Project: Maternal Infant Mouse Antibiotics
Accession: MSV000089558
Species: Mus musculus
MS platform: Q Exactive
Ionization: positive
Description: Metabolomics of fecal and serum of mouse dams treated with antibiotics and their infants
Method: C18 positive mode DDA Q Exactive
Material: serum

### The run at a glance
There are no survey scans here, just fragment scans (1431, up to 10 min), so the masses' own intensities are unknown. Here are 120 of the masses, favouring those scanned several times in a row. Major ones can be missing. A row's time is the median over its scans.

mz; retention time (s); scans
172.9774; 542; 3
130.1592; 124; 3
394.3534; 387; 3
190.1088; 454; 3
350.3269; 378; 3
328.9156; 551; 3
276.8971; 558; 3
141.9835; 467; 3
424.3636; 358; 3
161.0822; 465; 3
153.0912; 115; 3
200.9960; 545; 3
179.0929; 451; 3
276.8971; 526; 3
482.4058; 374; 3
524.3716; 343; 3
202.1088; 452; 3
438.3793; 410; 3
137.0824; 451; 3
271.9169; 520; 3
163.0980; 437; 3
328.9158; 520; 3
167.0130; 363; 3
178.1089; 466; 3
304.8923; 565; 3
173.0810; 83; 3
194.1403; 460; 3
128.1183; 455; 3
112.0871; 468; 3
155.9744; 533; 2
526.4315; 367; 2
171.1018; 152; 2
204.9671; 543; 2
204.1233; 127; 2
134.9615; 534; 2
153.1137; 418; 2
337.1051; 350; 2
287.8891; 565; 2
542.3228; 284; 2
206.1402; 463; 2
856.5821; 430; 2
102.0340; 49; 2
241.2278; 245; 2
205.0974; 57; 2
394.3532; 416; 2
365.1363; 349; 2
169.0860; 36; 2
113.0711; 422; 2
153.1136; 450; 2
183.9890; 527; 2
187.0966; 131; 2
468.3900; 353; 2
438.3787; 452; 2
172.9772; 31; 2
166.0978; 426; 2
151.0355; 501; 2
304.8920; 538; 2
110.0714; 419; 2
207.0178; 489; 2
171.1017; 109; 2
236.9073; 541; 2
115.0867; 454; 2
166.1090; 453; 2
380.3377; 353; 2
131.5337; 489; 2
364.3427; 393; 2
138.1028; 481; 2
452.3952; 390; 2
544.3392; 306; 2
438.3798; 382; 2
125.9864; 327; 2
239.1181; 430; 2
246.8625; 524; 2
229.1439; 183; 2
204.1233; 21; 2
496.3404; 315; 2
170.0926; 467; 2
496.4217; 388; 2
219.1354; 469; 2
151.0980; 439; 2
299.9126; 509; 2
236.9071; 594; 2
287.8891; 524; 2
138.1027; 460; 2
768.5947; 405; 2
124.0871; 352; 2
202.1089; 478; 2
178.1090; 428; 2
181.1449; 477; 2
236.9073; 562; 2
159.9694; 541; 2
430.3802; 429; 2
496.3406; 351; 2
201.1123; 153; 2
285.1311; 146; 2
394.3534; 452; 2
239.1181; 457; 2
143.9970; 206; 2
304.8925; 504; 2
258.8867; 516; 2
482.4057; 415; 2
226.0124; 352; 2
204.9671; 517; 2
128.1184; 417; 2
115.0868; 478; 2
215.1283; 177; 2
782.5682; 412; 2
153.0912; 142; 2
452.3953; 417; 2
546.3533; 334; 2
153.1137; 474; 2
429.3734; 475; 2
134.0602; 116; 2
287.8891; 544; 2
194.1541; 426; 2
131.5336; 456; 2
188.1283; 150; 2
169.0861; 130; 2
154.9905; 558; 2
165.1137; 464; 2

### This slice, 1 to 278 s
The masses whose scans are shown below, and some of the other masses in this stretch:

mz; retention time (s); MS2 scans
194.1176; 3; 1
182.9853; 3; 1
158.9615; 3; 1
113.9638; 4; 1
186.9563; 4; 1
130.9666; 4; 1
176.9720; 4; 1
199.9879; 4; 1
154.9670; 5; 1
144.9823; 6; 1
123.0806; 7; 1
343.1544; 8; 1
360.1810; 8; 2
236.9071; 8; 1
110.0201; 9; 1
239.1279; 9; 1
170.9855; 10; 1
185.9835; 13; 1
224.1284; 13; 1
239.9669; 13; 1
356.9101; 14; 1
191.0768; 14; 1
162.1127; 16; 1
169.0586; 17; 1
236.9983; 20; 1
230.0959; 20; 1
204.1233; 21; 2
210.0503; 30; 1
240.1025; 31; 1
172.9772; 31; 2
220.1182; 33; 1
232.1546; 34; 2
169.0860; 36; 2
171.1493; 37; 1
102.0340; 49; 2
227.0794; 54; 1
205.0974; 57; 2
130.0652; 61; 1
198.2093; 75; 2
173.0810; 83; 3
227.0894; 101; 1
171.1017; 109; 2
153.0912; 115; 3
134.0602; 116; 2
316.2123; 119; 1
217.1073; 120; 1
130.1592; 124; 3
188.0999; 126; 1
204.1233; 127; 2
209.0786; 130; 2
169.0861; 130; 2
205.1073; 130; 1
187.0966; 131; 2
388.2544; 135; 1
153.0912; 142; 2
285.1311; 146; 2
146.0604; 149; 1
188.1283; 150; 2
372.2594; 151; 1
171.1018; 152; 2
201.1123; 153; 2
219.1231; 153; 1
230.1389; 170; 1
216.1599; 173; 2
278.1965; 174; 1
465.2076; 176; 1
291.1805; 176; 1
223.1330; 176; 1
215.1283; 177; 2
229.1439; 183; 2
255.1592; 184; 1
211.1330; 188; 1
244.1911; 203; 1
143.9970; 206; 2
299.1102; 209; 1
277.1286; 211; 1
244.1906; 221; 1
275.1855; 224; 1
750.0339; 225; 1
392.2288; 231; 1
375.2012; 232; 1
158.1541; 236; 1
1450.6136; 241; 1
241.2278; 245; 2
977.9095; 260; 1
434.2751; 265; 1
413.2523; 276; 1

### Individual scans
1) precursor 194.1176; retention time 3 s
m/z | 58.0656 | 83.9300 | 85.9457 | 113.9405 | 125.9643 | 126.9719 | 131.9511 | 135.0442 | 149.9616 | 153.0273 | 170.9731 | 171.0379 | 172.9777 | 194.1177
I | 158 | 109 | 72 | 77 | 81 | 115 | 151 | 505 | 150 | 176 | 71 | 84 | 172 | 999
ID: Ion C11H16NO2+, likely [M+H]+ of C11H15NO2; structure open.

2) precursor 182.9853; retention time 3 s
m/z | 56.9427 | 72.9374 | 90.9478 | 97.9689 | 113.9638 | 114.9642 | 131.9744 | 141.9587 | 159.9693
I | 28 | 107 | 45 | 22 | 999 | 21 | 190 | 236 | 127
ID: Likely inorganic or metal-containing ion. Confidence 0.80.

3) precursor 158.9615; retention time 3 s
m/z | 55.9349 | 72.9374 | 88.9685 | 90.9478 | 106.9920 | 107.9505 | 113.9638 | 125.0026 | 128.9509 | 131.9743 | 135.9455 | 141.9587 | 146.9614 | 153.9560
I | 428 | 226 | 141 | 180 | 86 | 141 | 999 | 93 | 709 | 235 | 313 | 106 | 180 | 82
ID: Likely salt cluster ion. Confidence 0.80.

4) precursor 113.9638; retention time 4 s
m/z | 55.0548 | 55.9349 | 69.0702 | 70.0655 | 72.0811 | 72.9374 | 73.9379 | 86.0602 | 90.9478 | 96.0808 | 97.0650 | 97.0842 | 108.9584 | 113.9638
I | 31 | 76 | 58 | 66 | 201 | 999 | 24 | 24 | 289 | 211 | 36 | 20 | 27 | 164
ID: Reads as iron adduct ion (FeC2H4NO+). A better scan would help confirm this. Confidence 0.95.

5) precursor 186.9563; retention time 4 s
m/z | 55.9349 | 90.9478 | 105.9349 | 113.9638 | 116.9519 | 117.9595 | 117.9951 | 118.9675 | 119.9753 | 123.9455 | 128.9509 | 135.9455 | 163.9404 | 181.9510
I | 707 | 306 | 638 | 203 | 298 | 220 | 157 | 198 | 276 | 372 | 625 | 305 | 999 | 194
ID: Likely inorganic or metal-containing ion. Confidence 0.80.

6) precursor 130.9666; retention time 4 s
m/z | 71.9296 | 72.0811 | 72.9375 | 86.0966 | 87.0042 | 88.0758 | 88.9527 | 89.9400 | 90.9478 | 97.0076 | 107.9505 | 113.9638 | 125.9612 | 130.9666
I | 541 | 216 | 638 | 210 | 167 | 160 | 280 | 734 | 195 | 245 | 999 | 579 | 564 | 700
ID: Reads as iron adduct ion (FeC2H5NO2+). Confidence 0.97.

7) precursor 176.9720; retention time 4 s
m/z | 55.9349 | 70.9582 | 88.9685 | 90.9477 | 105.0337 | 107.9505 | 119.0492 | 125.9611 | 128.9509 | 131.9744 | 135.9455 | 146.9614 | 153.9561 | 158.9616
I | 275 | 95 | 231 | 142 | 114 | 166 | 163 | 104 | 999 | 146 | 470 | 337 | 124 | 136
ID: Likely inorganic or metal-containing ion. Confidence 0.80.

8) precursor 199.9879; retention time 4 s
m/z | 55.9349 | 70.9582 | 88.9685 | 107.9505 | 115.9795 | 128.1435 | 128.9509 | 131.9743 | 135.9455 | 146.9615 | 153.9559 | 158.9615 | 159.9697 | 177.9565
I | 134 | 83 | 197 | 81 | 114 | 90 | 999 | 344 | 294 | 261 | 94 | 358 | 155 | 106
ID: Likely inorganic or metal-containing ion. Confidence 0.80.

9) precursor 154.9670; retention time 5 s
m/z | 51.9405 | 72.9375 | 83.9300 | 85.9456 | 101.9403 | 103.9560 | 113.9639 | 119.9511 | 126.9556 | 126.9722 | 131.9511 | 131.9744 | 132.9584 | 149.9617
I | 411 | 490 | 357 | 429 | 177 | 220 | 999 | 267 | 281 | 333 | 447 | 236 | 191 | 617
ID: Likely inorganic or metal-containing ion. Confidence 0.80.

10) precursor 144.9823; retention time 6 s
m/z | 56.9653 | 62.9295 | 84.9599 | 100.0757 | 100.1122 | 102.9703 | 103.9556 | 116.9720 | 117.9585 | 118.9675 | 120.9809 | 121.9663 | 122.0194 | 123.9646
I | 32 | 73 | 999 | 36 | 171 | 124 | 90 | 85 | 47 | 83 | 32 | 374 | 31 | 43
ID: Likely inorganic or metal-containing ion. Confidence 0.80.

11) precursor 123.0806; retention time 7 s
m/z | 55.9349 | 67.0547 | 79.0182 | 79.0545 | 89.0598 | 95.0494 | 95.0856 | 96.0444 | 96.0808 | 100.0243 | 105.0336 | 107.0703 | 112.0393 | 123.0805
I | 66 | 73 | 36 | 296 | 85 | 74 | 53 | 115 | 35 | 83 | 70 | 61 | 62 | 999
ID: Ion C8H11O+, likely [M+H]+ of C8H10O; structure open.

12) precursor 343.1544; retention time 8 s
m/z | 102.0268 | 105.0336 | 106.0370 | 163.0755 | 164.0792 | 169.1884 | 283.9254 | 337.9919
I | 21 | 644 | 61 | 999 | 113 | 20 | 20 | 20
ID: [M+H]+ of C20H22O5; a weak lead is Di(propylene glycol) dibenzoate, CC(COCC(C)OC(=O)c1ccccc1)OC(=O)c1ccccc1 or something close to it. A better scan would help confirm this. Confidence 0.69.
Peak assignments:
- 105.0336: C7H5O+
- 163.0755: C10H11O2+
Candidates for C20H22O5 [M+H]+, with the chance of each:
- Di(propylene glycol) dibenzoate, CC(COCC(C)OC(=O)c1ccccc1)OC(=O)c1ccccc1: 39%
- 2-(2-benzoyloxypropoxy)propyl benzoate, CC(COC(=O)c1ccccc1)OCC(C)OC(=O)c1ccccc1: 24%
- 3-(3-benzoyloxypropoxy)propyl benzoate, O=C(OCCCOCCCOC(=O)c1ccccc1)c1ccccc1: 10%
- other: 27%

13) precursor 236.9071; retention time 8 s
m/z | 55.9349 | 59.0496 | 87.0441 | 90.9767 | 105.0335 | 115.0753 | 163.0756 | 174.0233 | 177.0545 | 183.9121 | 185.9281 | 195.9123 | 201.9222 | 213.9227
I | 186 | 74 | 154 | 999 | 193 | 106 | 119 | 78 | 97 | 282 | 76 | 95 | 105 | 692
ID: Likely inorganic or metal-containing ion. Confidence 0.80.

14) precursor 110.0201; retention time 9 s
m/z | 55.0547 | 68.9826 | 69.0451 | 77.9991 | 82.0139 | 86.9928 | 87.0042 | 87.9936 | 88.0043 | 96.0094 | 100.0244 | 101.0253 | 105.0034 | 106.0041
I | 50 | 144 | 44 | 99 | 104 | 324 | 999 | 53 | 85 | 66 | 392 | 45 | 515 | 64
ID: Likely inorganic or metal-containing ion. Confidence 0.65.

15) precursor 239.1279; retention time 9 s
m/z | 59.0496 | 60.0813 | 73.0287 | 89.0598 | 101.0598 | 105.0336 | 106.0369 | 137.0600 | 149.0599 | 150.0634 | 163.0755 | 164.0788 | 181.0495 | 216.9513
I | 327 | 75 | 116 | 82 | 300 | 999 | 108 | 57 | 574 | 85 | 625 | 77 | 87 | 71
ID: Ion C13H19O4+, likely [M+H]+ of C13H18O4; structure open. Confidence 0.71.
Peak assignments:
- 59.0496: C3H7O+
- 73.0287: C3H5O2+
- 89.0598: C4H9O2+
- 101.0598: C5H9O2+
- 105.0336: C7H5O+
- 137.0600: C8H9O2+
- 149.0599: C9H9O2+ (loss of C4H10O2)
- 163.0755: C10H11O2+ (loss of C3H8O2)
- 181.0495: C9H9O4+ (loss of C4H10)

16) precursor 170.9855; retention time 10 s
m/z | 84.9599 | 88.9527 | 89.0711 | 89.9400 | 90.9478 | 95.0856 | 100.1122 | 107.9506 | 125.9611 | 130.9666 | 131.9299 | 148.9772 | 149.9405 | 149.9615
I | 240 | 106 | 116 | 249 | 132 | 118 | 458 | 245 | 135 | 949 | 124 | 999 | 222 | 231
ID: Likely inorganic or metal-containing ion. Confidence 0.80.

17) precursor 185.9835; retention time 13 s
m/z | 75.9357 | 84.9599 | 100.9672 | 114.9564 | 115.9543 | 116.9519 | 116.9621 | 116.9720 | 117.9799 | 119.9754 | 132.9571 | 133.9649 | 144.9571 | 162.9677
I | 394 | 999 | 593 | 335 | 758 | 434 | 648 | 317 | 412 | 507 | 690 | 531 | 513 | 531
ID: Likely inorganic or metal-containing ion. Confidence 0.80.

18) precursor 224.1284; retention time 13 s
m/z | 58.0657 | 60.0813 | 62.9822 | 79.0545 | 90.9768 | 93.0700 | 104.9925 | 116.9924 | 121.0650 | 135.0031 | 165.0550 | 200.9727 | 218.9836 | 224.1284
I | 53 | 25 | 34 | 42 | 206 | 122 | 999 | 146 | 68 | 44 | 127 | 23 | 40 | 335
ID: Best ion formula, uncertain: C12H18NO3+. A better scan would help confirm this. Some main peaks are unassigned, so the spectrum may be mixed.

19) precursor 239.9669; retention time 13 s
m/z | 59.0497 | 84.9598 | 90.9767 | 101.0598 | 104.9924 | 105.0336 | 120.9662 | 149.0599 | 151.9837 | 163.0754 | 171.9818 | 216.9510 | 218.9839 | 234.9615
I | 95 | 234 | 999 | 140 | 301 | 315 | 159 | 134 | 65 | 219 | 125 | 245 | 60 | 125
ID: Likely inorganic or metal-containing ion. Confidence 0.80.

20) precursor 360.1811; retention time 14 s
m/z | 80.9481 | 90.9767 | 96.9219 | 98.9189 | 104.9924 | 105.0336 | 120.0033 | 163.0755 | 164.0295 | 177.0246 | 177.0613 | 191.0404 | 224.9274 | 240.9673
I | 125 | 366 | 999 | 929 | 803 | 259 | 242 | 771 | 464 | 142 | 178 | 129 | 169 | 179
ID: Best ion formula, uncertain: C20H26NO5+. A better scan would help confirm this. Some main peaks are unassigned, so the spectrum may be mixed.

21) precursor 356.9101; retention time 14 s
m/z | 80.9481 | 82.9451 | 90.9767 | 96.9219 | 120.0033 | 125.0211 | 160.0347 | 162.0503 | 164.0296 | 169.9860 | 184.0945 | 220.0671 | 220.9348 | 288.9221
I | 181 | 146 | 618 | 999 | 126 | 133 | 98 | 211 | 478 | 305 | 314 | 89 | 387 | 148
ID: Likely inorganic or metal-containing ion. A better scan would help confirm this. Confidence 0.75.

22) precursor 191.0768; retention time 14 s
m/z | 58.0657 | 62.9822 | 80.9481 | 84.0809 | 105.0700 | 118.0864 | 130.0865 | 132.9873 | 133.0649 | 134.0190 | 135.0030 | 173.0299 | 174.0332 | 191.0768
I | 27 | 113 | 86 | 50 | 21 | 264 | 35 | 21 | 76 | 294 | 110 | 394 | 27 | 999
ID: Unassigned.

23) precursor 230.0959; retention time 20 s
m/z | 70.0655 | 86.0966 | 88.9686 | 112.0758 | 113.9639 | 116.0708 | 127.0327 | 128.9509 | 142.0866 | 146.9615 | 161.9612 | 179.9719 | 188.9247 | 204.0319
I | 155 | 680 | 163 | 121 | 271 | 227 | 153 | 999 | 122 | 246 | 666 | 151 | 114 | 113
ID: Composition C9H16N3O2S+; not identified further. A better scan would help confirm this.

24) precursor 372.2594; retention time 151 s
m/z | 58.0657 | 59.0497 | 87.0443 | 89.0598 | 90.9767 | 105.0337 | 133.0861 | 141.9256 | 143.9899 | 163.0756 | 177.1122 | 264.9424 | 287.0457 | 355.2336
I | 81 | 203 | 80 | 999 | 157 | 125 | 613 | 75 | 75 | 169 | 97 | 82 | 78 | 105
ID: Ion C16H38NO8+, likely [M+NH4]+ of C16H34O8; structure open. Confidence 0.91. Class: Organooxygen compounds. A better scan would help confirm this.
Peak assignments:
- 59.0497: C3H7O+
- 87.0443: C4H7O2+
- 89.0598: C4H9O2+
- 105.0337: C7H5O+
- 133.0861: C6H13O3+
- 163.0756: C10H11O2+
- 177.1122: C8H17O4+
- 355.2336: C16H35O8+ (loss of NH3)
Candidates for C16H34O8 [M+NH4]+, with the chance of each:
- COCCOCCOCCOCCOCCOCCOCCOC: 13%
- other: 87%

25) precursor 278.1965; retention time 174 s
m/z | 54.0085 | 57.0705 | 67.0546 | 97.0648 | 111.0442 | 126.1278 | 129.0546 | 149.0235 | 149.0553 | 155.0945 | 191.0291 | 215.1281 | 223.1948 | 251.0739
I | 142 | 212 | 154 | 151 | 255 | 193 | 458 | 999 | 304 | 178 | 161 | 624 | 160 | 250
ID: Best ion formula, uncertain: C13H28NO5+.

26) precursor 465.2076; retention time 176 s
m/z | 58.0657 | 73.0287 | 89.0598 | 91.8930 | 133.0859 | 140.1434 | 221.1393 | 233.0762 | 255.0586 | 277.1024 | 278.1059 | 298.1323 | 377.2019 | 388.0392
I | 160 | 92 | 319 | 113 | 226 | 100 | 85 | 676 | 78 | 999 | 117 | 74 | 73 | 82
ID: Low-mass fragments fit 140.1434 C9H18N+, 133.0859 C6H13O3+, 89.0598 C4H9O2+, 73.0287 C3H5O2+, 58.0657 C3H8N+.

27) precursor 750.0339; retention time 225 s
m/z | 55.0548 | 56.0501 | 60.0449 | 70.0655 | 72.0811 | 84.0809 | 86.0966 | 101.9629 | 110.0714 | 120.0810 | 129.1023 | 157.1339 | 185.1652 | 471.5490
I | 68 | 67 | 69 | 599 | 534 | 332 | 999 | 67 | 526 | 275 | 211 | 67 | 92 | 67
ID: Low-mass fragments fit 157.1339 C8H17N2O+, 129.1023 C6H13N2O+, 120.0810 C8H10N+, 110.0714 C5H8N3+, 86.0966 C5H12N+, 84.0809 C5H10N+, 72.0811 C4H10N+, 70.0655 C4H8N+, 60.0449 C2H6NO+, 56.0501 C3H6N+, 55.0548 C4H7+.

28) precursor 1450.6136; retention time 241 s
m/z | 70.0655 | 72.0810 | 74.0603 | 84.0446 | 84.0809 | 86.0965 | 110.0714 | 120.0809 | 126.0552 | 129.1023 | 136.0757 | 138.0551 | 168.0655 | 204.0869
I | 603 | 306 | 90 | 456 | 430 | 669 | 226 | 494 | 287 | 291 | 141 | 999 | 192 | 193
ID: Low-mass fragments fit 168.0655 C8H10NO3+, 138.0551 C7H8NO2+, 136.0757 C8H10NO+, 129.1023 C6H13N2O+, 126.0552 C6H8NO2+, 120.0809 C8H10N+, 110.0714 C5H8N3+, 86.0965 C5H12N+, 84.0809 C5H10N+, 84.0446 C4H6NO+, 74.0603 C3H8NO+, 72.0810 C4H10N+, 70.0655 C4H8N+.

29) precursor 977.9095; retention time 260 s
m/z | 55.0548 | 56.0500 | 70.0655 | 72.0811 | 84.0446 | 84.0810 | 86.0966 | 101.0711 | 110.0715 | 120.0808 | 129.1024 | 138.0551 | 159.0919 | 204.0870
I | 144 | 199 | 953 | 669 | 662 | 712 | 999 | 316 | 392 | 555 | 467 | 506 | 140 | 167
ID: Low-mass fragments fit 159.0919 C10H11N2+, 138.0551 C7H8NO2+, 129.1024 C6H13N2O+, 120.0808 C8H10N+, 110.0715 C5H8N3+, 101.0711 C4H9N2O+, 86.0966 C5H12N+, 84.0810 C5H10N+, 84.0446 C4H6NO+, 72.0811 C4H10N+, 70.0655 C4H8N+, 56.0500 C3H6N+, 55.0548 C4H7+.

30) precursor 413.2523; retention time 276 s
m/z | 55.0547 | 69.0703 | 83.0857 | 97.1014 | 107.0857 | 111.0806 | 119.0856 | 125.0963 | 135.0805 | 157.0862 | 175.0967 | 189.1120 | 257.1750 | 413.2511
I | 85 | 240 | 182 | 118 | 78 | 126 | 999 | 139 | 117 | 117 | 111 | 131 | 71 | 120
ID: Best ion formula, uncertain: C22H37O7+. Another ion of the same compound would help confirm this. Confidence 0.64.
Peak assignments:
- 55.0547: C4H7+
- 69.0703: C5H9+
- 83.0857: C6H11+
- 97.1014: C7H13+
- 107.0857: C8H11+
- 111.0806: C7H11O+
- 119.0856: C9H11+
- 125.0963: C8H13O+
- 135.0805: C9H11O+
- 157.0862: C8H13O3+
- 175.0967: C8H15O4+
- 189.1120: C9H17O4+
- 257.1750: C14H25O4+
- 413.2511: C22H37O7+ precursor

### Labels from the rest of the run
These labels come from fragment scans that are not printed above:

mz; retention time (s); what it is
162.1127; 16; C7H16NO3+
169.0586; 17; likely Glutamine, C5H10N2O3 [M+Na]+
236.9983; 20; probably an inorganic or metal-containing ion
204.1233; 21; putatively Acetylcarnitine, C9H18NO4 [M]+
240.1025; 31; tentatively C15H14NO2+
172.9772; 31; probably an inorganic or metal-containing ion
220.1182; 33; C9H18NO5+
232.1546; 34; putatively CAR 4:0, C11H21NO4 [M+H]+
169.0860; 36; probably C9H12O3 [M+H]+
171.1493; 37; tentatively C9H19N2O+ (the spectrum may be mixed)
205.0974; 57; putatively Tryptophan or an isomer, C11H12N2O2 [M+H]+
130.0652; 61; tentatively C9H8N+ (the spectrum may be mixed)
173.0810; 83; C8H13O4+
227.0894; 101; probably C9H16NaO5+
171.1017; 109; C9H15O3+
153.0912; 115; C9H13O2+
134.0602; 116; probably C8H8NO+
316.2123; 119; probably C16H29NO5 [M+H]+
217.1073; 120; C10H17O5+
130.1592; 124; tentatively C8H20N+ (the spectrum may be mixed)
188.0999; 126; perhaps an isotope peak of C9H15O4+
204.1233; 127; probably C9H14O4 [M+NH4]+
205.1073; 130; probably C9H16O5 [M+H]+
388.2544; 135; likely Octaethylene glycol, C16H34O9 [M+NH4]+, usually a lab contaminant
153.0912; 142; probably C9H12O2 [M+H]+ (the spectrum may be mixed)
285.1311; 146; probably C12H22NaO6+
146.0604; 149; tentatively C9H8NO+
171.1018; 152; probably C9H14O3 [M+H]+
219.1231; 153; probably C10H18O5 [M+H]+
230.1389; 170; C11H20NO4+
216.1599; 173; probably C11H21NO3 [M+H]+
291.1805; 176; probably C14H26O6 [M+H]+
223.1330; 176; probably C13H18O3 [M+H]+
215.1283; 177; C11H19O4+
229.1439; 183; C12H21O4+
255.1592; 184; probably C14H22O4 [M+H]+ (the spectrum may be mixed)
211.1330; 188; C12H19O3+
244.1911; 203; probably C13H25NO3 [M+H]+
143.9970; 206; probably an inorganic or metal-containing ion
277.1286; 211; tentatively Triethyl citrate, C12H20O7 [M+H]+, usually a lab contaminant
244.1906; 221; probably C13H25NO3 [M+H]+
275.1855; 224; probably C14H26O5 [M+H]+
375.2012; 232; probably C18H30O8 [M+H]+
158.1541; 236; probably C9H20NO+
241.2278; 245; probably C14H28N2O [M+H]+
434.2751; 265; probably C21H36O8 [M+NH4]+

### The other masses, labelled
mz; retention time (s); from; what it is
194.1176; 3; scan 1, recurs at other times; probably C11H15NO2 [M+H]+ (perhaps background, or a peak's tail)
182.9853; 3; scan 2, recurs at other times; probably an inorganic or metal-containing ion (perhaps background, or a peak's tail)
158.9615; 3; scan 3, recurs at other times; probably a salt cluster ion (perhaps background, or a peak's tail)
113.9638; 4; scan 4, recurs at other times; probably an iron adduct ion (perhaps background, or a peak's tail)
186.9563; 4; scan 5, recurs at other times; probably an inorganic or metal-containing ion (perhaps background, or a peak's tail)
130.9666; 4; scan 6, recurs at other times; probably an iron adduct ion (perhaps background, or a peak's tail)
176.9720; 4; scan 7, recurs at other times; probably an inorganic or metal-containing ion (perhaps background, or a peak's tail)
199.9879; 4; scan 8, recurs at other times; probably an inorganic or metal-containing ion (perhaps background, or a peak's tail)
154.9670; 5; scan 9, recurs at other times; probably an inorganic or metal-containing ion (perhaps background, or a peak's tail)
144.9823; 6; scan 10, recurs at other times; probably an inorganic or metal-containing ion (perhaps background, or a peak's tail)
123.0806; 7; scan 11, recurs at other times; probably C8H10O [M+H]+ (perhaps background, or a peak's tail)
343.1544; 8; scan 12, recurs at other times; tentatively Di(propylene glycol) dibenzoate or an isomer, C20H22O5 [M+H]+, usually a lab contaminant (perhaps background, or a peak's tail)
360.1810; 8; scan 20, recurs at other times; tentatively C20H26NO5+ (the spectrum may be mixed) (perhaps background, or a peak's tail)
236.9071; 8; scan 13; probably an inorganic or metal-containing ion
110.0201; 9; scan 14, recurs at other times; probably an inorganic or metal-containing ion (perhaps background, or a peak's tail)
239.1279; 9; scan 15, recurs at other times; probably C13H18O4 [M+H]+ (perhaps background, or a peak's tail)
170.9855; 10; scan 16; probably an inorganic or metal-containing ion
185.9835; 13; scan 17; probably an inorganic or metal-containing ion
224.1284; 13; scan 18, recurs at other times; tentatively C12H18NO3+ (the spectrum may be mixed) (perhaps background, or a peak's tail)
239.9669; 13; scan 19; probably an inorganic or metal-containing ion
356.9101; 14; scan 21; probably an inorganic or metal-containing ion
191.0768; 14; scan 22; unknown
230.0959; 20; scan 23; probably C9H16N3O2S+
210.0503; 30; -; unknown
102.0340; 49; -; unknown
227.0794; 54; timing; probably [M+Na]+ of the molecule that gives 205.0974 (putatively Tryptophan or an isomer)
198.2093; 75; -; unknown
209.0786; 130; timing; probably [M+Na]+ of the molecule that gives 204.1233 (C9H14O4)
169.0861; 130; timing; probably [M+H-H2O]+ of the molecule that gives 204.1233 (C9H14O4)
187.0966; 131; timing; probably [M+H]+ of the molecule that gives 204.1233 (C9H14O4)
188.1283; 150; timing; probably [M+NH4]+ of the molecule that gives 171.1018 (C9H14O3)
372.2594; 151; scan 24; probably C16H34O8 [M+NH4]+
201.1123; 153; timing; probably [M+H-H2O]+ of the molecule that gives 219.1231 (C10H18O5)
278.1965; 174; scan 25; tentatively C13H28NO5+
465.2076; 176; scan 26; unknown
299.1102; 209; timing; probably [M+Na]+ of the molecule that gives 277.1286 (tentatively Triethyl citrate), usually a lab contaminant
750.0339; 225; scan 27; unknown
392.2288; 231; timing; probably [M+NH4]+ of the molecule that gives 375.2012 (C18H30O8)
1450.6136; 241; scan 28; unknown
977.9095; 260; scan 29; unknown
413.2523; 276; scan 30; tentatively C22H37O7+

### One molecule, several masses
- At 57 s, 2 masses probably come from one molecule, putatively Tryptophan or an isomer (C11H12N2O2): 205.0974 [M+H]+ and 227.0794 [M+Na]+.
- At 127 s, 4 masses probably come from one molecule, C9H14O4: 204.1233 [M+NH4]+, 187.0966 [M+H]+, 209.0786 [M+Na]+ and 169.0861 [M+H-H2O]+.
- At 152 s, 2 masses probably come from one molecule, C9H14O3: 171.1018 [M+H]+ and 188.1283 [M+NH4]+.
- At 153 s, 2 masses probably come from one molecule, C10H18O5: 219.1231 [M+H]+ and 201.1123 [M+H-H2O]+.
- At 211 s, 2 masses probably come from one molecule, tentatively Triethyl citrate (C12H20O7), usually a lab contaminant: 277.1286 [M+H]+ and 299.1102 [M+Na]+.
- At 232 s, 2 masses probably come from one molecule, C18H30O8: 375.2012 [M+H]+ and 392.2288 [M+NH4]+.